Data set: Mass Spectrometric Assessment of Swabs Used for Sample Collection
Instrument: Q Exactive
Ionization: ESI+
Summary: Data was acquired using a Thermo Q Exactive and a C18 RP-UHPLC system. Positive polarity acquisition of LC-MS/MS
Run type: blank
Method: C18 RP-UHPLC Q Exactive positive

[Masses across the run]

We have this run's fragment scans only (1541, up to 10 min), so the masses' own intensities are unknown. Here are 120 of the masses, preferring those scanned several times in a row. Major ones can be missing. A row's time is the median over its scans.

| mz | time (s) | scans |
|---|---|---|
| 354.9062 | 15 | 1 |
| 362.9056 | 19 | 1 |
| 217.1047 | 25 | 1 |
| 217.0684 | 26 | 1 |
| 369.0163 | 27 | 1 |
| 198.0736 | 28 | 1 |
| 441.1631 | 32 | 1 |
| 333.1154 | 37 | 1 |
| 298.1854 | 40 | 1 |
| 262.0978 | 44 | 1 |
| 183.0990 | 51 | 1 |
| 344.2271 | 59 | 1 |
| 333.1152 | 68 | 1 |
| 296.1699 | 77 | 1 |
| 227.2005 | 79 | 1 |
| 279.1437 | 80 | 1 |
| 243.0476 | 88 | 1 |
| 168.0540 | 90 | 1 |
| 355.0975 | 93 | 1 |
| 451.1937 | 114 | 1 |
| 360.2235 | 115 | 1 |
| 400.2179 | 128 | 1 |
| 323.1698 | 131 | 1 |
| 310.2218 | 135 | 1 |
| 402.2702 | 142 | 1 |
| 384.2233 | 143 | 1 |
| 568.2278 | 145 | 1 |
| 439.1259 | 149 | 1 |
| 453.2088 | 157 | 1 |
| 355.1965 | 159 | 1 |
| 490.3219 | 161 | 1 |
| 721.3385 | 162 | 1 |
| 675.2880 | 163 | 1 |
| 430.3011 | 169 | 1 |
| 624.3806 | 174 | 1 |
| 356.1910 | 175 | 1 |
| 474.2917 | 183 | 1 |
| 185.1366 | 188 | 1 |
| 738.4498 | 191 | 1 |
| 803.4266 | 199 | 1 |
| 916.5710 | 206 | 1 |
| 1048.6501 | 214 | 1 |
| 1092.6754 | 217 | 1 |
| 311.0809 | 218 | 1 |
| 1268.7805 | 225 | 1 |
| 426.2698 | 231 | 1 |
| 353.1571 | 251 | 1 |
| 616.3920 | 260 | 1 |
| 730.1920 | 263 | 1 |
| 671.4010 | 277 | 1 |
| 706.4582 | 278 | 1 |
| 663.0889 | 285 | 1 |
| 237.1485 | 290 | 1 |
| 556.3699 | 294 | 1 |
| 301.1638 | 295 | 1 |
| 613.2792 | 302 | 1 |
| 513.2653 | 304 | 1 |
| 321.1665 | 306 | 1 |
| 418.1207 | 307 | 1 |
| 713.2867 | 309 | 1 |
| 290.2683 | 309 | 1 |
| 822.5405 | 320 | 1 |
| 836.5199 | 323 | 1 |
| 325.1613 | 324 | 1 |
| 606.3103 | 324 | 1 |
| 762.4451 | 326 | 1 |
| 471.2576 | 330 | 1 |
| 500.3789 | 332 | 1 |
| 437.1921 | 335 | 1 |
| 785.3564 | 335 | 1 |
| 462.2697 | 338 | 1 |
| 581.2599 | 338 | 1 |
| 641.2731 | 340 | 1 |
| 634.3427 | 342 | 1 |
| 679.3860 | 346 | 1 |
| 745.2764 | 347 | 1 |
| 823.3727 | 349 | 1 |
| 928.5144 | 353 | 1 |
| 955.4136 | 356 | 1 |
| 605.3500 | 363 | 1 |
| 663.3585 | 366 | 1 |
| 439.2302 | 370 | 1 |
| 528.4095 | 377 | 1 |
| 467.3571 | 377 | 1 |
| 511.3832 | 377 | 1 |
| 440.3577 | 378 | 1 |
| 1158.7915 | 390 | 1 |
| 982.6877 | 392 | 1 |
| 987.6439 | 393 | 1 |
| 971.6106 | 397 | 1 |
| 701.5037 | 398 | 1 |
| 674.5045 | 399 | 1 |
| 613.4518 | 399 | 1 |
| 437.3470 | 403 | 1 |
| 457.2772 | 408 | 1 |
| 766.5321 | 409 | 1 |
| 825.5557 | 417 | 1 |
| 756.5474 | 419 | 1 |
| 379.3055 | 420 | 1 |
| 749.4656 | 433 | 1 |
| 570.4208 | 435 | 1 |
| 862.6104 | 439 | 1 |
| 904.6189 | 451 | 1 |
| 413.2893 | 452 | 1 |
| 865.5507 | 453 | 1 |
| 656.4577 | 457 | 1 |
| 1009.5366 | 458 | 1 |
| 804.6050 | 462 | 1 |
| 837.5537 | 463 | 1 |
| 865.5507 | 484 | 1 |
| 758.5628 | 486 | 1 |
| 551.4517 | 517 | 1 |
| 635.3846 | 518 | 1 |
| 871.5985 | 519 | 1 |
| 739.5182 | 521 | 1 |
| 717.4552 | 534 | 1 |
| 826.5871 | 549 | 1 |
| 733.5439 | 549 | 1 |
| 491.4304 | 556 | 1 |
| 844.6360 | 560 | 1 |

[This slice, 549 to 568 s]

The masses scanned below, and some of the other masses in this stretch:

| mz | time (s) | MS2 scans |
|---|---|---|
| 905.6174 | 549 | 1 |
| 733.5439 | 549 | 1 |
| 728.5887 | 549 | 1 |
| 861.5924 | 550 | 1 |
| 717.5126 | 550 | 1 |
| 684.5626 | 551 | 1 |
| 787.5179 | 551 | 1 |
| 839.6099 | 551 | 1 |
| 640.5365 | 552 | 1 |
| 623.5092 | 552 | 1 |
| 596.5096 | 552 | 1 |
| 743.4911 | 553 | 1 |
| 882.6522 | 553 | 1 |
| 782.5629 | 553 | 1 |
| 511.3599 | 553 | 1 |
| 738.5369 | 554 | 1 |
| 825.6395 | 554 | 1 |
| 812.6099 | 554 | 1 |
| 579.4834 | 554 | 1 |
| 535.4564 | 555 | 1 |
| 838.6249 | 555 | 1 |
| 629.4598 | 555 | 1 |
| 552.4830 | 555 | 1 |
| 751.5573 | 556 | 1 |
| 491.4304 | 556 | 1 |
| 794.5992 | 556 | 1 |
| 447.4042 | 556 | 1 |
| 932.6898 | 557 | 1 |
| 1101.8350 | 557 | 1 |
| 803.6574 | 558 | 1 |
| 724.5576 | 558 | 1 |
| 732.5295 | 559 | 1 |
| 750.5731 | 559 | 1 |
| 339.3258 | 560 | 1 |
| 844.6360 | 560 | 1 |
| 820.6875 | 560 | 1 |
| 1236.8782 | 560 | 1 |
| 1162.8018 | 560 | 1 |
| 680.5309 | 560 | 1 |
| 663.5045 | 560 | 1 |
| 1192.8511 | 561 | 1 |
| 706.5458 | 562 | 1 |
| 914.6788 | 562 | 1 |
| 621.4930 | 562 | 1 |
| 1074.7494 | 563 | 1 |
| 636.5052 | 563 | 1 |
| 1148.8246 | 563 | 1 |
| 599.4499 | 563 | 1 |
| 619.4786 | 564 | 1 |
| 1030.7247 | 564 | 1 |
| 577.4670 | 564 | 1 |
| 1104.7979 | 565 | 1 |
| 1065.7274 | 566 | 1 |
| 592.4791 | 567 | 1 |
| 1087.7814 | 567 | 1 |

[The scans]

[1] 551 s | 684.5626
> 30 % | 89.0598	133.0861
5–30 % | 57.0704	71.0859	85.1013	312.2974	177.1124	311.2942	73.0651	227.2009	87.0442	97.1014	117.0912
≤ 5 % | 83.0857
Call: Tentatively CCCCCCCCCCCCCCCCCCOCCOCCOCCOCCOCCOCCOCCOCCOCCO or a related isomer (C36H74O10, [M+NH4]+). Confidence 0.54. Class: Organooxygen compounds.
Assigned peaks: 311.2942 = C20H39O2+ | 227.2009 = C14H27O2+ | 117.0912 = C6H13O2+ | 97.1014 = C7H13+ | 87.0442 = C4H7O2+ | 85.1013 = C6H13+ | 83.0857 = C6H11+ | 73.0651 = C4H9O+ | 71.0859 = C5H11+ | 57.0704 = C4H9+

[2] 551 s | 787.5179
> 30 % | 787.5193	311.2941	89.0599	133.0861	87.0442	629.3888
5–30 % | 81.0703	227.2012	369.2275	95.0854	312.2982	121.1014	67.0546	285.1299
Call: By mass alone: 121.1014 C9H13+, 95.0854 C7H11+, 89.0599 C4H9O2+, 87.0442 C4H7O2+, 81.0703 C6H9+, 67.0546 C5H7+. Possible markers: 89.0599 (polyethylene glycol unit). No confident formula. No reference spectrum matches.

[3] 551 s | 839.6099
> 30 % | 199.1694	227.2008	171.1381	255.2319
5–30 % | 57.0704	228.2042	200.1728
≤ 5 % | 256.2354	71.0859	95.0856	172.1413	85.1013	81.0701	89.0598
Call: Tentative composition C44H87O14+. This ion alone may not settle the call. Confidence 0.83.
Assigned peaks: 255.2319 = C16H31O2+ | 227.2008 = C14H27O2+ | 199.1694 = C12H23O2+ | 171.1381 = C10H19O2+ | 57.0704 = C4H9+

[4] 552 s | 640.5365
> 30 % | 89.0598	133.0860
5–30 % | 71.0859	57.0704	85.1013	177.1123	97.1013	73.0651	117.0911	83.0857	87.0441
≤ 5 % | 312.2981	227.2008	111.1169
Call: Tentatively CCCCCCCCCCCCCCCCCCOCCOCCOCCOCCOCCOCCOCCOCCO or a related isomer (C34H70O9, [M+NH4]+). Confidence 0.62.
Assigned peaks: 117.0911 = C6H13O2+ | 97.1013 = C7H13+ | 87.0441 = C4H7O2+ | 85.1013 = C6H13+ | 83.0857 = C6H11+ | 73.0651 = C4H9O+ | 71.0859 = C5H11+ | 57.0704 = C4H9+

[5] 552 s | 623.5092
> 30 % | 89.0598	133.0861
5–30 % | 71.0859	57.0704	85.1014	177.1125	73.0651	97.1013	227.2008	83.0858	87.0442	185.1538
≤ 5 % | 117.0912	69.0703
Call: Comes out with scan 4, and the two masses fit one molecule, C34H70O9, as [M+NH4]+ there and [M+H]+ here. The ion is then C34H71O9+.
Assigned peaks: 227.2008 = C14H27O2+ | 185.1538 = C11H21O2+ | 117.0912 = C6H13O2+ | 97.1013 = C7H13+ | 87.0442 = C4H7O2+ | 85.1014 = C6H13+ | 83.0858 = C6H11+ | 73.0651 = C4H9O+ | 71.0859 = C5H11+ | 57.0704 = C4H9+

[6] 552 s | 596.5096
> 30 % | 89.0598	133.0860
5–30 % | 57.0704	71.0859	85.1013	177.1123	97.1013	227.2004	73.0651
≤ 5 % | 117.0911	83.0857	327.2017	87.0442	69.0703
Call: Tentatively CCCCCCCCCCCCCCCCCCOCCOCCOCCOCCOCCOCCOCCO or a related isomer (C32H66O8, [M+NH4]+). Confidence 0.51. Class: Organooxygen compounds.
Assigned peaks: 327.2017 = C14H31O8+ | 227.2004 = C14H27O2+ | 117.0911 = C6H13O2+ | 97.1013 = C7H13+ | 87.0442 = C4H7O2+ | 85.1013 = C6H13+ | 83.0857 = C6H11+ | 73.0651 = C4H9O+ | 71.0859 = C5H11+ | 57.0704 = C4H9+

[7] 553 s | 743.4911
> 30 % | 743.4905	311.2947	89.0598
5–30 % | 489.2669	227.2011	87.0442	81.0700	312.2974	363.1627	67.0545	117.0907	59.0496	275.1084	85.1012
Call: By mass alone: 89.0598 C4H9O2+, 87.0442 C4H7O2+, 85.1012 C6H13+, 81.0700 C6H9+, 67.0545 C5H7+, 59.0496 C3H7O+. Possible markers: 89.0598 (polyethylene glycol unit). No confident formula. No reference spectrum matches.

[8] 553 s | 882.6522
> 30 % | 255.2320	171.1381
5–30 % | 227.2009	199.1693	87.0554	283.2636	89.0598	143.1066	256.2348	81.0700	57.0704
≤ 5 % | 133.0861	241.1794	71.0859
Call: Tentative composition C46H92NO14+. This ion alone may not settle the call. Confidence 0.64.
Assigned peaks: 283.2636 = C18H35O2+ | 255.2320 = C16H31O2+ | 227.2009 = C14H27O2+ | 199.1693 = C12H23O2+ | 171.1381 = C10H19O2+ | 143.1066 = C8H15O2+ | 89.0598 = C4H9O2+ | 81.0700 = C6H9+ | 57.0704 = C4H9+

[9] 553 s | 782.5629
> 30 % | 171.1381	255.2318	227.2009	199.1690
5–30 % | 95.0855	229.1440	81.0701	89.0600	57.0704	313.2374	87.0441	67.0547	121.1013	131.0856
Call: By mass alone: 171.1381 C10H19O2+, 121.1013 C9H13+, 95.0855 C7H11+, 89.0600 C4H9O2+, 87.0441 C4H7O2+, 81.0701 C6H9+, 67.0547 C5H7+, 57.0704 C4H9+. Possible markers: 89.0600 (polyethylene glycol unit). No confident formula. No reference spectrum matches.

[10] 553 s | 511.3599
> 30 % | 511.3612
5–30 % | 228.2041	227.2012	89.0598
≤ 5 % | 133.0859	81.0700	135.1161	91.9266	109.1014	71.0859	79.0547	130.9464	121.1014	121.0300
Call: By mass alone: 121.1014 C9H13+, 109.1014 C8H13+, 89.0598 C4H9O2+, 81.0700 C6H9+, 79.0547 C6H7+, 71.0859 C5H11+. Possible markers: 89.0598 (polyethylene glycol unit). No confident formula. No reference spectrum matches.

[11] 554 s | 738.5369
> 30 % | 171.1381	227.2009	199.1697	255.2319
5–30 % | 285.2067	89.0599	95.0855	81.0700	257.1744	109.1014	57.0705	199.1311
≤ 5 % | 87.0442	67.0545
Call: Tentative composition C38H76NO12+. Confidence 0.51.
Assigned peaks: 285.2067 = C16H29O4+ | 257.1744 = C14H25O4+ | 255.2319 = C16H31O2+ | 227.2009 = C14H27O2+ | 199.1697 = C12H23O2+ | 171.1381 = C10H19O2+ | 109.1014 = C8H13+ | 95.0855 = C7H11+ | 89.0599 = C4H9O2+ | 87.0442 = C4H7O2+ | 81.0700 = C6H9+ | 67.0545 = C5H7+ | 57.0705 = C4H9+

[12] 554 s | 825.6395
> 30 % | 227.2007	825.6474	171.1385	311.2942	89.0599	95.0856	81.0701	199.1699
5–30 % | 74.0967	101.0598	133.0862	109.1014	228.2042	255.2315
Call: By mass alone: 171.1385 C10H19O2+, 109.1014 C8H13+, 101.0598 C5H9O2+, 95.0856 C7H11+, 89.0599 C4H9O2+, 81.0701 C6H9+, 74.0967 C4H12N+. Possible markers: 89.0599 (polyethylene glycol unit). No confident formula. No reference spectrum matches.

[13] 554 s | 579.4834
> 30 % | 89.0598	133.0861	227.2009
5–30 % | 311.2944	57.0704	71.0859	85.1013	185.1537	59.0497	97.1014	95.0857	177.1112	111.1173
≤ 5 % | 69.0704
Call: Appears at about the same time as scan 6, and the two masses fit one molecule, C32H66O8, as [M+NH4]+ there and [M+H]+ here. That would make the ion C32H67O8+.
Chance of each structure for C32H66O8 [M+H]+: CCCCCCCCCCCCCCCCCCOCCOCCOCCOCCOCCOCCOCCO, p=0.46 | something else, p=0.54
Assigned peaks: 311.2944 = C20H39O2+ | 227.2009 = C14H27O2+ | 185.1537 = C11H21O2+ | 111.1173 = C8H15+ | 97.1014 = C7H13+ | 95.0857 = C7H11+ | 85.1013 = C6H13+ | 71.0859 = C5H11+ | 69.0704 = C5H9+ | 59.0497 = C3H7O+ | 57.0704 = C4H9+

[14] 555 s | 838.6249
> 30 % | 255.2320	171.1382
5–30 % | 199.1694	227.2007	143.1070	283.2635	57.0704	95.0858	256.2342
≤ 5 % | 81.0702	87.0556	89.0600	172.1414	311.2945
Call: Tentative composition C44H88NO13+. This ion alone may not settle the call. Confidence 0.77.
Assigned peaks: 283.2635 = C18H35O2+ | 255.2320 = C16H31O2+ | 227.2007 = C14H27O2+ | 199.1694 = C12H23O2+ | 171.1382 = C10H19O2+ | 143.1070 = C8H15O2+ | 95.0858 = C7H11+ | 81.0702 = C6H9+ | 57.0704 = C4H9+

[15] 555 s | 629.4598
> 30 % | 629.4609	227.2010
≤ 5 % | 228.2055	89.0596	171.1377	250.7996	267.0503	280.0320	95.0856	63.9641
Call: Tentatively CCCCCCCCCCCC(=O)OCCOCCOCCOCCOCCOCCOCCOCCCCCCC or a related isomer (C33H66O9, [M+Na]+). Confidence 0.61.
Assigned peaks: 629.4609 = C33H66NaO9+ precursor | 227.2010 = C14H27O2+ | 171.1377 = C10H19O2+ | 95.0856 = C7H11+

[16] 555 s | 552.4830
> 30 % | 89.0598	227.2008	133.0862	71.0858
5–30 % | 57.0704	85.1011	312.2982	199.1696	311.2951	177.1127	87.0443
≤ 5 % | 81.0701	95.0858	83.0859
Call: Tentatively CCCCCCCCCCCCCCCCCCOCCOCCOCCOCCOCCOCCO or a related isomer (C30H62O7, [M+NH4]+). Confidence 0.61. Class: Organooxygen compounds.
Assigned peaks: 227.2008 = C14H27O2+ | 199.1696 = C12H23O2+ | 95.0858 = C7H11+ | 87.0443 = C4H7O2+ | 85.1011 = C6H13+ | 83.0859 = C6H11+ | 81.0701 = C6H9+ | 71.0858 = C5H11+ | 57.0704 = C4H9+

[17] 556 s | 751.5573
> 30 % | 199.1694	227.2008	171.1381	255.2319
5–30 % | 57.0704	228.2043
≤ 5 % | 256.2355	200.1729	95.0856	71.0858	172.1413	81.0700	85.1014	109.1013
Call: Tentative composition C40H79O12+. This ion alone may not settle the call. Confidence 0.82.
Assigned peaks: 255.2319 = C16H31O2+ | 227.2008 = C14H27O2+ | 199.1694 = C12H23O2+ | 171.1381 = C10H19O2+ | 57.0704 = C4H9+

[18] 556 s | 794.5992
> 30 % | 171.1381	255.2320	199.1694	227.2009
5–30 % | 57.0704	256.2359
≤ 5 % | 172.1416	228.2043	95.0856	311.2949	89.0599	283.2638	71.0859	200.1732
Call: Tentative composition C42H84NO12+. This ion alone may not settle the call. Confidence 0.75.
Assigned peaks: 255.2320 = C16H31O2+ | 227.2009 = C14H27O2+ | 199.1694 = C12H23O2+ | 171.1381 = C10H19O2+ | 57.0704 = C4H9+

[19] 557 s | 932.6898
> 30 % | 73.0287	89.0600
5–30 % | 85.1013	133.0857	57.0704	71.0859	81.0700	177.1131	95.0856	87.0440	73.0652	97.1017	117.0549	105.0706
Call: By mass alone: 117.0549 C5H9O3+, 97.1017 C7H13+, 95.0856 C7H11+, 89.0600 C4H9O2+, 87.0440 C4H7O2+, 85.1013 C6H13+, 81.0700 C6H9+, 73.0652 C4H9O+, 73.0287 C3H5O2+, 71.0859 C5H11+, 57.0704 C4H9+. Possible markers: 89.0600 (polyethylene glycol unit). No confident formula. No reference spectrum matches.

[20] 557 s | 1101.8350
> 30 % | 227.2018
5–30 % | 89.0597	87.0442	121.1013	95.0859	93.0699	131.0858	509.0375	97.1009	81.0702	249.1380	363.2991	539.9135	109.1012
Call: By mass alone: 121.1013 C9H13+, 109.1012 C8H13+, 97.1009 C7H13+, 95.0859 C7H11+, 93.0699 C7H9+, 89.0597 C4H9O2+, 87.0442 C4H7O2+, 81.0702 C6H9+. No confident formula. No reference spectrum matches.

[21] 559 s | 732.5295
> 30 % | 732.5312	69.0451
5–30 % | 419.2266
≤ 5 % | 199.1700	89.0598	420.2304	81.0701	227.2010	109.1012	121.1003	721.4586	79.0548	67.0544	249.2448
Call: By mass alone: 89.0598 C4H9O2+, 69.0451 C3H5N2+. No confident formula. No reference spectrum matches.

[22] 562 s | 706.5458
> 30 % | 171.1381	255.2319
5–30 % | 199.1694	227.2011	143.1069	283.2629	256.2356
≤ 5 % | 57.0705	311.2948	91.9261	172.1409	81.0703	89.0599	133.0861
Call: Tentative composition C38H76NO10+. This ion alone may not settle the call. Confidence 0.55.
Assigned peaks: 283.2629 = C18H35O2+ | 255.2319 = C16H31O2+ | 227.2011 = C14H27O2+ | 199.1694 = C12H23O2+ | 171.1381 = C10H19O2+ | 143.1069 = C8H15O2+ | 57.0705 = C4H9+

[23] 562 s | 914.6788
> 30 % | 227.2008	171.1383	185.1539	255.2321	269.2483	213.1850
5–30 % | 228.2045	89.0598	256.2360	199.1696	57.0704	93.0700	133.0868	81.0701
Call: By mass alone: 171.1383 C10H19O2+, 93.0700 C7H9+, 89.0598 C4H9O2+, 81.0701 C6H9+, 57.0704 C4H9+. Possible markers: 89.0598 (polyethylene glycol unit). No confident formula. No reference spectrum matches.

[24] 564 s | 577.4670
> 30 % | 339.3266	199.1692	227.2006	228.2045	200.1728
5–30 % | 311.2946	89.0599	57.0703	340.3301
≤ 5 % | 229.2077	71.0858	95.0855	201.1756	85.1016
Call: Ion C32H65O8+, likely [M+H]+ of C32H64O8; structure open. Confidence 0.74.
Assigned peaks: 339.3266 = C22H43O2+ | 311.2946 = C20H39O2+ | 227.2006 = C14H27O2+ | 199.1692 = C12H23O2+ | 71.0858 = C5H11+ | 57.0703 = C4H9+

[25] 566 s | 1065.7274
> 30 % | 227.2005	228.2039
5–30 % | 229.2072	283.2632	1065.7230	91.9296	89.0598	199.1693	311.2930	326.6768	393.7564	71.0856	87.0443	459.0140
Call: Tentative composition C54H106NaO18+. This ion alone may not settle the call.

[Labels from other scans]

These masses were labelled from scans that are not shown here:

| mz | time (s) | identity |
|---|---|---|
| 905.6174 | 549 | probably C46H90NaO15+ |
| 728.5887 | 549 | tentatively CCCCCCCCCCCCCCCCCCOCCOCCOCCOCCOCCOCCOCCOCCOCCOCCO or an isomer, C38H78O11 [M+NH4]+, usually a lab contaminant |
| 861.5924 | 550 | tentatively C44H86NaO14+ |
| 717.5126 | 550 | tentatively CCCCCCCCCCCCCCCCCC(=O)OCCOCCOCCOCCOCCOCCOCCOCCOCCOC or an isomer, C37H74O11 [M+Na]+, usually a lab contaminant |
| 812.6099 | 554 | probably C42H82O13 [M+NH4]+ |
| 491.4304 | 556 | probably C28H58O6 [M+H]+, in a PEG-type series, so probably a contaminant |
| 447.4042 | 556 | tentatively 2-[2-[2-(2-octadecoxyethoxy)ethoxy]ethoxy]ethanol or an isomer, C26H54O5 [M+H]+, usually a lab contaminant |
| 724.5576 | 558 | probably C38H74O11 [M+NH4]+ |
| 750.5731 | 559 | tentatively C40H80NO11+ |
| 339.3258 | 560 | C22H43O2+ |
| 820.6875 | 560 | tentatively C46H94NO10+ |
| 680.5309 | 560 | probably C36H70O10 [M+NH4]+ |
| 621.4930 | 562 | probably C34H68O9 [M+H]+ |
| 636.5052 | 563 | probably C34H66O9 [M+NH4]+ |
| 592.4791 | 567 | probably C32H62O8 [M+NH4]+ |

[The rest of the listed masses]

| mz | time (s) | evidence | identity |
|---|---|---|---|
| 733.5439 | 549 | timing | probably [M+Na]+ of the molecule that gives 728.5887 (C38H78O11), usually a lab contaminant |
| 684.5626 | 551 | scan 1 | tentatively CCCCCCCCCCCCCCCCCCOCCOCCOCCOCCOCCOCCOCCOCCOCCO or an isomer, C36H74O10 [M+NH4]+, usually a lab contaminant |
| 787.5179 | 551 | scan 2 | unknown |
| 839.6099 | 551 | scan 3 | tentatively C44H87O14+ |
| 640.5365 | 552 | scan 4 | tentatively CCCCCCCCCCCCCCCCCCOCCOCCOCCOCCOCCOCCOCCOCCO or an isomer, C34H70O9 [M+NH4]+, usually a lab contaminant |
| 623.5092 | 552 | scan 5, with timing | probably [M+H]+ of the molecule that gives 640.5365 (tentatively CCCCCCCCCCCCCCCCCCOCCOCCOCCOCCOCCOCCOCCOCCO or an isomer), usually a lab contaminant |
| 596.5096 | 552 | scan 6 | tentatively CCCCCCCCCCCCCCCCCCOCCOCCOCCOCCOCCOCCOCCO or an isomer, C32H66O8 [M+NH4]+, usually a lab contaminant |
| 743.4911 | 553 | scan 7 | unknown |
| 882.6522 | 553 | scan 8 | tentatively C46H92NO14+ |
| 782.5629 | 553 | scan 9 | unknown |
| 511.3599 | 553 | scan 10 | unknown |
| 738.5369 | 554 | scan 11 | tentatively C38H76NO12+ |
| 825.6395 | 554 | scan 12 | unknown |
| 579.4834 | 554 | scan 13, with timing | probably [M+H]+ of the molecule that gives 596.5096 (tentatively CCCCCCCCCCCCCCCCCCOCCOCCOCCOCCOCCOCCOCCO or an isomer), usually a lab contaminant |
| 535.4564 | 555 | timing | probably [M+H]+ of the molecule that gives 552.4830 (tentatively CCCCCCCCCCCCCCCCCCOCCOCCOCCOCCOCCOCCO or an isomer), usually a lab contaminant |
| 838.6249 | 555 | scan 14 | tentatively C44H88NO13+ |
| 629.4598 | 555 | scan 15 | tentatively CCCCCCCCCCCC(=O)OCCOCCOCCOCCOCCOCCOCCOCCCCCCC or an isomer, C33H66O9 [M+Na]+, usually a lab contaminant |
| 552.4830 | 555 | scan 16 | tentatively CCCCCCCCCCCCCCCCCCOCCOCCOCCOCCOCCOCCO or an isomer, C30H62O7 [M+NH4]+, usually a lab contaminant |
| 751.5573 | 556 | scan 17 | tentatively C40H79O12+ |
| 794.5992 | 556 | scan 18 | tentatively C42H84NO12+ |
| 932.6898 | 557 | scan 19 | unknown |
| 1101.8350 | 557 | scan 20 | unknown |
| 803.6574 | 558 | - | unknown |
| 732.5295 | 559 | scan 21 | unknown |
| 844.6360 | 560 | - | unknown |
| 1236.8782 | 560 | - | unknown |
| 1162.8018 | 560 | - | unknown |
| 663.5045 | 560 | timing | probably [M+H]+ of the molecule that gives 680.5309 (C36H70O10) |
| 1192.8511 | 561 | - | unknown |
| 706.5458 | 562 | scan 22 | tentatively C38H76NO10+ |
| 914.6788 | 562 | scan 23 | unknown |
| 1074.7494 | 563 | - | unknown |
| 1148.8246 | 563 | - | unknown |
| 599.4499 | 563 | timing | probably [M+Na]+ of the molecule that gives 577.4670 (C32H64O8) |
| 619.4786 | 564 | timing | probably [M+H]+ of the molecule that gives 636.5052 (C34H66O9) |
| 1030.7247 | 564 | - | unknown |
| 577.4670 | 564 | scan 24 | probably C32H64O8 [M+H]+ |
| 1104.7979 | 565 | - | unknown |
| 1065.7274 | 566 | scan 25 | tentatively C54H106NaO18+ |
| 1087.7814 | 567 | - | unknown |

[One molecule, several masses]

- At 549 s, 2 masses probably come from one molecule, tentatively CCCCCCCCCCCCCCCCCCOCCOCCOCCOCCOCCOCCOCCOCCOCCOCCO or an isomer (C38H78O11), usually a lab contaminant: 728.5887 [M+NH4]+ and 733.5439 [M+Na]+.
- At 552 s, 2 masses probably come from one molecule, tentatively CCCCCCCCCCCCCCCCCCOCCOCCOCCOCCOCCOCCOCCOCCO or an isomer (C34H70O9), usually a lab contaminant: 640.5365 [M+NH4]+ and 623.5092 [M+H]+.
- At 552 s, 2 masses probably come from one molecule, tentatively CCCCCCCCCCCCCCCCCCOCCOCCOCCOCCOCCOCCOCCO or an isomer (C32H66O8), usually a lab contaminant: 596.5096 [M+NH4]+ and 579.4834 [M+H]+.
- At 555 s, 2 masses probably come from one molecule, tentatively CCCCCCCCCCCCCCCCCCOCCOCCOCCOCCOCCOCCO or an isomer (C30H62O7), usually a lab contaminant: 552.4830 [M+NH4]+ and 535.4564 [M+H]+.
- At 560 s, 2 masses probably come from one molecule, C36H70O10: 680.5309 [M+NH4]+ and 663.5045 [M+H]+.
- At 563 s, 2 masses probably come from one molecule, C34H66O9: 636.5052 [M+NH4]+ and 619.4786 [M+H]+.
- At 564 s, 2 masses probably come from one molecule, C32H64O8: 577.4670 [M+H]+ and 599.4499 [M+Na]+.